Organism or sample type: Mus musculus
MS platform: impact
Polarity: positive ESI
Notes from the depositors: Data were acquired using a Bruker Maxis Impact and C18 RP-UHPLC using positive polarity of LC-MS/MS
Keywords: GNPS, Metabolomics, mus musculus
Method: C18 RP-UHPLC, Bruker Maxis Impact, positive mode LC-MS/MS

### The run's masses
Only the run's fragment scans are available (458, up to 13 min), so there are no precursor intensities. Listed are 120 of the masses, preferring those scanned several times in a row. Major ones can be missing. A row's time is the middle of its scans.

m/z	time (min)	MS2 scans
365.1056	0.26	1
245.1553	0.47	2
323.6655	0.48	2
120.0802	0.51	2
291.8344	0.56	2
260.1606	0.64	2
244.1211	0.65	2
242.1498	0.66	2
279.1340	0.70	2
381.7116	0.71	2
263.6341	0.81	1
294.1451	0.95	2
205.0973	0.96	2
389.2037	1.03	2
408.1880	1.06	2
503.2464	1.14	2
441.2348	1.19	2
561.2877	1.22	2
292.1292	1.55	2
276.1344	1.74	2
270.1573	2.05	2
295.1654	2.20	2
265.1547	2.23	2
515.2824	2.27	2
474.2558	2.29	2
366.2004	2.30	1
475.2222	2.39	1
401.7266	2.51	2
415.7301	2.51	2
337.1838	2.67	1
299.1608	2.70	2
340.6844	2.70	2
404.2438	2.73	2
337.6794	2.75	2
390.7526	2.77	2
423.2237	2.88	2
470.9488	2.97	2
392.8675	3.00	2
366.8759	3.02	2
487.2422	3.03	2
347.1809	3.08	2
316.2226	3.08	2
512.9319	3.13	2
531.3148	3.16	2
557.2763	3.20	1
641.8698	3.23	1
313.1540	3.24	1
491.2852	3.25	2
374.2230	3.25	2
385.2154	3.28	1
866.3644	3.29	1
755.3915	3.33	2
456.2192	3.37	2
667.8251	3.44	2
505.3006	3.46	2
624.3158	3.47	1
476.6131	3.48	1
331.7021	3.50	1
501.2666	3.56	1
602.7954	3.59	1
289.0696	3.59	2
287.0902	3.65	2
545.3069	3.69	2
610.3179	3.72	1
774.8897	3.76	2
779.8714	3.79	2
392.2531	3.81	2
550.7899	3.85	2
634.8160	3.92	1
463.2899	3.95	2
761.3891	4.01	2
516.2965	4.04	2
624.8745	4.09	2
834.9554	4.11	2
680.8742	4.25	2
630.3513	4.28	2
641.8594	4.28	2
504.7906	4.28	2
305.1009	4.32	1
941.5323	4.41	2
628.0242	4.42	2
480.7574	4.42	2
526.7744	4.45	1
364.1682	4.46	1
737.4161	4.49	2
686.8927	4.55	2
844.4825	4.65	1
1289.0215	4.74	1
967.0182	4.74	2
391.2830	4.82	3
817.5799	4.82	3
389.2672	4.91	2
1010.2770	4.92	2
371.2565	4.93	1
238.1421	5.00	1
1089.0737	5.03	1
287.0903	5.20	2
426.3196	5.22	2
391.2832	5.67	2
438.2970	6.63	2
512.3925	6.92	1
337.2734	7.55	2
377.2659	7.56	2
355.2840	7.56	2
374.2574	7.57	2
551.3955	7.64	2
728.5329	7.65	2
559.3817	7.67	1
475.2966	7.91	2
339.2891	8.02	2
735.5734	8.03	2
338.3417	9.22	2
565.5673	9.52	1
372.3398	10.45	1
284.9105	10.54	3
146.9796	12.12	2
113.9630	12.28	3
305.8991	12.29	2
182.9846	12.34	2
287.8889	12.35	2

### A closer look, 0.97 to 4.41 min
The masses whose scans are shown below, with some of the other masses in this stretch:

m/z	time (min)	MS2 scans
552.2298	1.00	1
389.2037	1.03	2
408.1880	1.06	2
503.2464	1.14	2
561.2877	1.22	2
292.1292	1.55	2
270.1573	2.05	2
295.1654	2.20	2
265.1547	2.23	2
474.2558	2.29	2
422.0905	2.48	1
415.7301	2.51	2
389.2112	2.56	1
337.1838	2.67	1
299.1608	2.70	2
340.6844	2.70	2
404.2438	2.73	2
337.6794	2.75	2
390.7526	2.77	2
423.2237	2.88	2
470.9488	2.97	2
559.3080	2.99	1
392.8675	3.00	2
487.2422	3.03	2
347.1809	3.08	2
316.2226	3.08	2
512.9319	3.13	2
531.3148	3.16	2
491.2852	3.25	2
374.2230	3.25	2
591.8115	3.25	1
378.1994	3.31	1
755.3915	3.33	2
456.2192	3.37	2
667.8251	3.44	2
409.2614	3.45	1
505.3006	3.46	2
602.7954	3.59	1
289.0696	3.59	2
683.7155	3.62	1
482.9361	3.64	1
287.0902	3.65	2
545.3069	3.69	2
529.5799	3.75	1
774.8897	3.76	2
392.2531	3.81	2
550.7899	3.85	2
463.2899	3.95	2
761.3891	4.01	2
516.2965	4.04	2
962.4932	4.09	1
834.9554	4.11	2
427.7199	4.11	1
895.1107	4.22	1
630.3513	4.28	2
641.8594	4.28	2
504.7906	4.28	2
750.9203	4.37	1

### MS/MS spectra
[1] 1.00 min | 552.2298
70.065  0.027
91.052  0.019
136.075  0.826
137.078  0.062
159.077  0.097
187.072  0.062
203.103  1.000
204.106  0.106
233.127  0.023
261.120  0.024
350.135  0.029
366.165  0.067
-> Tentatively CC(NC(=O)C(N)CC(=O)O)C(=O)NC(Cc1ccc(O)cc1)C(=O)N1CCCC1C(=O)NC(CO)C(=O)O or a related isomer (C24H33N5O10, [M+H]+). Confidence 0.51. Likely class: Polypeptides.
Chance of each structure for C24H33N5O10 [M+H]+: CC(NC(=O)C(N)CC(=O)O)C(=O)NC(Cc1ccc(O)cc1)C(=O)N1CCCC1C(=O)NC(CO)C(=O)O 0.24 | NCC(=O)NC(CCC(=O)O)C(=O)NC(Cc1ccc(O)cc1)C(=O)N1CCCC1C(=O)NC(CO)C(=O)O (in silico) 0.03 | none of these 0.73

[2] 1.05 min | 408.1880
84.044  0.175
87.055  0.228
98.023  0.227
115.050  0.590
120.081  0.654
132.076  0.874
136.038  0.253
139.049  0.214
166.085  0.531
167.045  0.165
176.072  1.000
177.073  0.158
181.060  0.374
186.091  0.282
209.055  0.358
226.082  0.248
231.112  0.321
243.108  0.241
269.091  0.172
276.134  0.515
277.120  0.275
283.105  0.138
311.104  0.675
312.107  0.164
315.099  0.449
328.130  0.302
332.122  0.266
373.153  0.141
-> Fragments with one fitting formula: 120.081 C8H10N+, 87.055 C3H7N2O+, 84.044 C4H6NO+. Often a marker: 120.081 (phenylalanine immonium), 84.044 (glutamate or glutamine fragment); isomers are possible. No confident formula. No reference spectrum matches.

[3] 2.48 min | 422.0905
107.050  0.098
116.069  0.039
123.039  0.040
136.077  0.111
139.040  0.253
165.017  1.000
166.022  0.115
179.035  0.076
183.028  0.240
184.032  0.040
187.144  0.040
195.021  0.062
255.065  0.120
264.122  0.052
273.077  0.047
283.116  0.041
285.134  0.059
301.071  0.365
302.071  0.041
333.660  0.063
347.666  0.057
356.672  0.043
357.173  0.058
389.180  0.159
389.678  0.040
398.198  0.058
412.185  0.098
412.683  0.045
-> Fragments with one fitting formula: 107.050 C7H7O+. Ranked ion formulas (unconfirmed): C19H20NO8S+ 0.25. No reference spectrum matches.

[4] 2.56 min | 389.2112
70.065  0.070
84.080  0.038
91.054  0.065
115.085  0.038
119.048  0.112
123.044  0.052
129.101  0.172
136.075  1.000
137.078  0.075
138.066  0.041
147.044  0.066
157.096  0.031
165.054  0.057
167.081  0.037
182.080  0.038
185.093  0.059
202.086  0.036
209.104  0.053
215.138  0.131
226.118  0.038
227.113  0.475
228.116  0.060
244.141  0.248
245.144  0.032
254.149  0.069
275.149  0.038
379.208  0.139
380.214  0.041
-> Fragments with one fitting formula: 91.054 C7H7+, 70.065 C4H8N+. No confident formula. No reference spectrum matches.

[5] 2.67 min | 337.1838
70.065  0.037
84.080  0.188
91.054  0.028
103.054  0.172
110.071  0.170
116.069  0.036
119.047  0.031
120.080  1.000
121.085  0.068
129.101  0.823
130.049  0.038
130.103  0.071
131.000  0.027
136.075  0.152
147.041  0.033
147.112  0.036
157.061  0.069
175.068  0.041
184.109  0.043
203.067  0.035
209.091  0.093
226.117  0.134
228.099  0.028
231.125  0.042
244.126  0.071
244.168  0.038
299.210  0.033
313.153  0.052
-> Fragments with one fitting formula: 120.080 C8H10N+, 103.054 C8H7+, 84.080 C5H10N+. Often a marker: 120.080 (phenylalanine immonium), 84.080 (lysine or pipecolate immonium); isomers are possible. No confident formula. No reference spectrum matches.

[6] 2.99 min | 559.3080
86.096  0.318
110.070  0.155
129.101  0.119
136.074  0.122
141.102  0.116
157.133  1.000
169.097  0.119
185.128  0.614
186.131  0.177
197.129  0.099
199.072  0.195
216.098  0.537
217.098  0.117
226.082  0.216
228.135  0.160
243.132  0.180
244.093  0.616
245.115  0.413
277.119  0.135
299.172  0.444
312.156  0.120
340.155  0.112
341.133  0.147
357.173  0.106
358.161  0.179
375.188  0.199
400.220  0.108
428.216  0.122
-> C24H43N6O9+; most likely C24H42N6O9 as [M+H]+. No structure assigned. This scan alone may not settle the call. Confidence 0.87.

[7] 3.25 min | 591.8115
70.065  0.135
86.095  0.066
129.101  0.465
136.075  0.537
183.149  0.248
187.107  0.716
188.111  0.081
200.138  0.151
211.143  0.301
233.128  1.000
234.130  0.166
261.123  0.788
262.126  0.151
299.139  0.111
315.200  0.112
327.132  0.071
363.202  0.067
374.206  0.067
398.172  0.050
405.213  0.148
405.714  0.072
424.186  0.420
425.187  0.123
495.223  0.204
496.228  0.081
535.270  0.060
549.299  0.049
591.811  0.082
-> Fragments with one fitting formula: 86.095 C5H12N+, 70.065 C4H8N+. No confident formula. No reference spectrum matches.

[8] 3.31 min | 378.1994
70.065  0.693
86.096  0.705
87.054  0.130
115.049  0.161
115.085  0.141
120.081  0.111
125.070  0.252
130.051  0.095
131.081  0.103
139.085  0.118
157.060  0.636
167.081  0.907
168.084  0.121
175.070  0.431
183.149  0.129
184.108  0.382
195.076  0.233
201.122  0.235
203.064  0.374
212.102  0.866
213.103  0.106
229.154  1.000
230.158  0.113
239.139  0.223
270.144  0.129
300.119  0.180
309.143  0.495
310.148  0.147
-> Likely magnesium adduct ion: MgC18H30N2O5+. Confidence 0.60.

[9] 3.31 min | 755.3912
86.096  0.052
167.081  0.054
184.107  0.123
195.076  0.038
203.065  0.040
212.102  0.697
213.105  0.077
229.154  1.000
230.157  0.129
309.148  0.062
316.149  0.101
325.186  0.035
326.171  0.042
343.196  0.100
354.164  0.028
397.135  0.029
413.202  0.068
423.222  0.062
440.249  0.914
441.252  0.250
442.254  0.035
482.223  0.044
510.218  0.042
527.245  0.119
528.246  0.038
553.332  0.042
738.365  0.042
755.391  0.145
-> Fragments: 229.154 C11H21N2O3+, 212.102 C9H14N3O3+, 184.107 C8H14N3O2+, 167.081 C8H11N2O2+. C33H55N8O12+; most likely C33H54N8O12 as [M+H]+. No structure assigned. Confidence 0.86.

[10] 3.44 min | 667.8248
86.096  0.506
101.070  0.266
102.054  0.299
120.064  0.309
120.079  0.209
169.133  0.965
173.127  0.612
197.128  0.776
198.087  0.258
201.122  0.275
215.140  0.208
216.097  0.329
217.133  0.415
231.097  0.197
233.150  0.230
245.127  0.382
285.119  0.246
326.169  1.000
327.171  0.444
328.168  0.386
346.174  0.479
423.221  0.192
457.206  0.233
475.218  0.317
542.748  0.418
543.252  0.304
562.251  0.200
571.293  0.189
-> Fragments with one fitting formula: 120.064 C4H10NO3+, 102.054 C4H8NO2+, 101.070 C4H9N2O+, 86.096 C5H12N+. Often a marker: 86.096 (leucine or isoleucine immonium); isomers are possible. No confident formula. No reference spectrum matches.

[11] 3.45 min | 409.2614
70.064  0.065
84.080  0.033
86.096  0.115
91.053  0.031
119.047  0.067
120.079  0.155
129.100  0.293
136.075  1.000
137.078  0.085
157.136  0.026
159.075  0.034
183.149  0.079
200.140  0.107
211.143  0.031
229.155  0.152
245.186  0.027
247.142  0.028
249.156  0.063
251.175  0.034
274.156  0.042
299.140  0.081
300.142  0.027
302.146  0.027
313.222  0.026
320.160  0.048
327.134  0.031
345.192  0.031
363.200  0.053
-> Fragments with one fitting formula: 86.096 C5H12N+, 70.064 C4H8N+. No confident formula. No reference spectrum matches.

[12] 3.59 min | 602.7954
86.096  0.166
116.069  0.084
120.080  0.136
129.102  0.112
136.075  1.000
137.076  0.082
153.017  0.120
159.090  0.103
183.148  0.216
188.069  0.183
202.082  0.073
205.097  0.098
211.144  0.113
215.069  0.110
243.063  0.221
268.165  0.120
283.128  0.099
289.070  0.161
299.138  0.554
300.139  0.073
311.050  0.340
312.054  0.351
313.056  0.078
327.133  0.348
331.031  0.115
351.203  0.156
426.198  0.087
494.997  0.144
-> Fragments with one fitting formula: 159.090 C10H11N2+, 120.080 C8H10N+, 116.069 C5H10NO2+, 86.096 C5H12N+. Often a marker: 86.096 (leucine or isoleucine immonium); isomers are possible. No confident formula. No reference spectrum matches.

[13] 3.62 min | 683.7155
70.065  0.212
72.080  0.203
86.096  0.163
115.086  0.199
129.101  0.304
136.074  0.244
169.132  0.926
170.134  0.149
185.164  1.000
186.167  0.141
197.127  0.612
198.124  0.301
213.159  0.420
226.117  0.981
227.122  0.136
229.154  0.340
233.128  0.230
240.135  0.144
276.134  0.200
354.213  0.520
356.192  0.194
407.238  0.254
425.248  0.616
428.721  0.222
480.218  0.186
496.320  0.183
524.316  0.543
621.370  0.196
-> Fragments with one fitting formula: 115.086 C5H11N2O+, 86.096 C5H12N+, 72.080 C4H10N+, 70.065 C4H8N+. Often a marker: 86.096 (leucine or isoleucine immonium), 70.065 (proline immonium); isomers are possible. No confident formula. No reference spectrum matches.

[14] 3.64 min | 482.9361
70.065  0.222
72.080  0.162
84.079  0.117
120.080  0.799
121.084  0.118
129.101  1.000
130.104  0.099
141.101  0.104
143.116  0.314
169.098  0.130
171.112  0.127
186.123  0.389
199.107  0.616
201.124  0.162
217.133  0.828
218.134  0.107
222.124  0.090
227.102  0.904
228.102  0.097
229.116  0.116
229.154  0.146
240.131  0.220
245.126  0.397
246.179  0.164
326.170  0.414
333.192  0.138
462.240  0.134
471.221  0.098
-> Fragments with one fitting formula: 120.080 C8H10N+, 84.079 C5H10N+, 72.080 C4H10N+, 70.065 C4H8N+. Often a marker: 120.080 (phenylalanine immonium), 70.065 (proline immonium); isomers are possible. No confident formula. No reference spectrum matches.

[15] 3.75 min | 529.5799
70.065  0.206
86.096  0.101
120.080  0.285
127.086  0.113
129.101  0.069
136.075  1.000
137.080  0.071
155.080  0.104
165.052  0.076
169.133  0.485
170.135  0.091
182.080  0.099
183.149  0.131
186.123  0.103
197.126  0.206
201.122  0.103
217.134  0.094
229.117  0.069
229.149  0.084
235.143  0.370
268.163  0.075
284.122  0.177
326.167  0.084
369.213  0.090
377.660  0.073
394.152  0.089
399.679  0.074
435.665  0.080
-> Fragments with one fitting formula: 169.133 C9H17N2O+, 120.080 C8H10N+, 86.096 C5H12N+, 70.065 C4H8N+. Often a marker: 120.080 (phenylalanine immonium), 70.065 (proline immonium); isomers are possible. No confident formula. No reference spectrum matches.

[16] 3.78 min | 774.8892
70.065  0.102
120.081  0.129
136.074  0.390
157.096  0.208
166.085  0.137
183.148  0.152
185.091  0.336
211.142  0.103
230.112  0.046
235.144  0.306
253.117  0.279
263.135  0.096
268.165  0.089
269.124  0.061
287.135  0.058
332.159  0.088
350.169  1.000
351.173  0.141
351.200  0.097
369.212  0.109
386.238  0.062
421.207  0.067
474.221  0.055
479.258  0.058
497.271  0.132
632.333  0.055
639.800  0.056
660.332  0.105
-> Fragments with one fitting formula: 120.081 C8H10N+, 70.065 C4H8N+. No confident formula. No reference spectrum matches.

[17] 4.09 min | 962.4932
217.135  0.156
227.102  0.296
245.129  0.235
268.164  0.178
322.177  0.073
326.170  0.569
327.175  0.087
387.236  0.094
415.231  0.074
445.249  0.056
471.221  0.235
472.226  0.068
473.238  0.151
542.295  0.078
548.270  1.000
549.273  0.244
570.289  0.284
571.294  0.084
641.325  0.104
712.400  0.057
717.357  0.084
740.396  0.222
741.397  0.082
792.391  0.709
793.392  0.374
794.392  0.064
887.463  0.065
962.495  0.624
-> Fragment formulas: 887.463 C46H63N8O10+, 268.164 C13H22N3O3+. C48H68N9O12+; most likely C48H67N9O12 as [M+H]+. No structure assigned. Confidence 0.85. Likely class: Carboxylic acids and derivatives.
Chance of each structure for C48H67N9O12 [M+H]+: CC(NC(=O)C(N)C(C)C)C(=O)N1CCCC1C(=O)NC(Cc1ccccc1)C(=O)N1CCCC1C(=O)NC(CCC(=O)O)C(=O)NC(C(=O)NC(Cc1ccccc1)C(=O)NCC(=O)O)C(C)C (in silico) 0.14 | none of these 0.86

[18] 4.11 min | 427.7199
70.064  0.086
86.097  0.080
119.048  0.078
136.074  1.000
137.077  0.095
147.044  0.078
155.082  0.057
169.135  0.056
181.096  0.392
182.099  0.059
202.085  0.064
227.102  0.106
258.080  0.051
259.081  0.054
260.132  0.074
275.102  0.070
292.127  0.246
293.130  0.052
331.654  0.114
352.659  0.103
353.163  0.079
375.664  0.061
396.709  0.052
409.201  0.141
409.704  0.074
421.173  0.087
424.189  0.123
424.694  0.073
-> Fragments with one fitting formula: 86.097 C5H12N+, 70.064 C4H8N+. No confident formula. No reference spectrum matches.

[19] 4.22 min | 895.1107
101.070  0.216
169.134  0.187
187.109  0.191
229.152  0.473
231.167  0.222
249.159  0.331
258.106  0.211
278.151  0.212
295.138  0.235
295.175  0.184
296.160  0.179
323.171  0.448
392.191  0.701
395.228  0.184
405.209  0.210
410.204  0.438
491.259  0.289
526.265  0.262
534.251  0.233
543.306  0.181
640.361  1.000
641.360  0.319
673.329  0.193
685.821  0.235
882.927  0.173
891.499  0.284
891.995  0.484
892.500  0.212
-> Fragments with one fitting formula: 169.134 C9H17N2O+, 101.070 C4H9N2O+. No confident formula. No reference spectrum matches.

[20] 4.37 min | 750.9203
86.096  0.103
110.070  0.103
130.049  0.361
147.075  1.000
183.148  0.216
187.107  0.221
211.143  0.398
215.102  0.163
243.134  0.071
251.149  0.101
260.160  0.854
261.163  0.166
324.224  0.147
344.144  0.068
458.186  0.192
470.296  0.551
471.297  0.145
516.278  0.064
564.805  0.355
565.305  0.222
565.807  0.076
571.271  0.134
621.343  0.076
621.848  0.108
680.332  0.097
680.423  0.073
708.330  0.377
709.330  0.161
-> Fragments with one fitting formula: 147.075 C5H11N2O3+, 130.049 C5H8NO3+, 86.096 C5H12N+. No confident formula. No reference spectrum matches.

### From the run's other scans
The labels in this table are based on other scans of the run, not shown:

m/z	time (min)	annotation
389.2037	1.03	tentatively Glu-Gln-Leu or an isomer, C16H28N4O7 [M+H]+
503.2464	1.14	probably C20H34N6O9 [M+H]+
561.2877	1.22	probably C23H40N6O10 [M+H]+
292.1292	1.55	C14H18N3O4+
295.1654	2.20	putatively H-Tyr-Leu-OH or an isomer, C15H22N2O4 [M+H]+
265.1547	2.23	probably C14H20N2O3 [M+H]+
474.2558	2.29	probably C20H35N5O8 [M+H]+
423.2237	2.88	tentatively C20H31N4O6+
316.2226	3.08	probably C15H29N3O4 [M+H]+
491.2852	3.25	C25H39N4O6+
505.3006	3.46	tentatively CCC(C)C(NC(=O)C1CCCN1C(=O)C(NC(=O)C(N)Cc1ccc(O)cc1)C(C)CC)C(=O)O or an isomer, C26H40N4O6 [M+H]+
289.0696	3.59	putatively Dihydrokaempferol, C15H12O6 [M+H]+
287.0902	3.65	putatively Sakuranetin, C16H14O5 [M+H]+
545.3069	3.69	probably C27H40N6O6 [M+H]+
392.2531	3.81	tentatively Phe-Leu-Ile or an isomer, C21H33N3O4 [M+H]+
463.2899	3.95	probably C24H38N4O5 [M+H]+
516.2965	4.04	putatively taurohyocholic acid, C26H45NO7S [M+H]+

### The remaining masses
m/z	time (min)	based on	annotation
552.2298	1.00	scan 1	tentatively CC(NC(=O)C(N)CC(=O)O)C(=O)NC(Cc1ccc(O)cc1)C(=O)N1CCCC1C(=O)NC(CO)C(=O)O or an isomer, C24H33N5O10 [M+H]+
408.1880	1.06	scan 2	unassigned
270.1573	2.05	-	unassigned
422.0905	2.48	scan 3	unassigned
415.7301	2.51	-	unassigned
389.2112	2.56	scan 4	unassigned
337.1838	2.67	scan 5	unassigned
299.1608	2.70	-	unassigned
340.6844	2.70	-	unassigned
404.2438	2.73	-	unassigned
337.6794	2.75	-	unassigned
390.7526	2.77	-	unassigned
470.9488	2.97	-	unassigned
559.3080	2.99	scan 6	probably C24H42N6O9 [M+H]+
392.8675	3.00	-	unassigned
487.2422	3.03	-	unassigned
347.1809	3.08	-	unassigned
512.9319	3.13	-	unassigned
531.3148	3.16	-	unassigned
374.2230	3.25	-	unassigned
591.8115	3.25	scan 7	unassigned
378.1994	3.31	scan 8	probably a magnesium adduct ion
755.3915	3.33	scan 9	probably C33H54N8O12 [M+H]+
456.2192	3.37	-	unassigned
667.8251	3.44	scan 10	unassigned
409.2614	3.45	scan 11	unassigned
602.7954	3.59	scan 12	unassigned
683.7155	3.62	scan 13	unassigned
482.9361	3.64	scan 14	unassigned
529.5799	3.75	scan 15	unassigned
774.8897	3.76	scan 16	unassigned
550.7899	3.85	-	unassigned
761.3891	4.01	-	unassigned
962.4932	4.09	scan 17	probably C48H67N9O12 [M+H]+
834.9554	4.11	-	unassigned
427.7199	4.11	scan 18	unassigned
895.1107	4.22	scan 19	unassigned
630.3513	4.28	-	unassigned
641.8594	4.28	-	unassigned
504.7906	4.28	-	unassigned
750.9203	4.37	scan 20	unassigned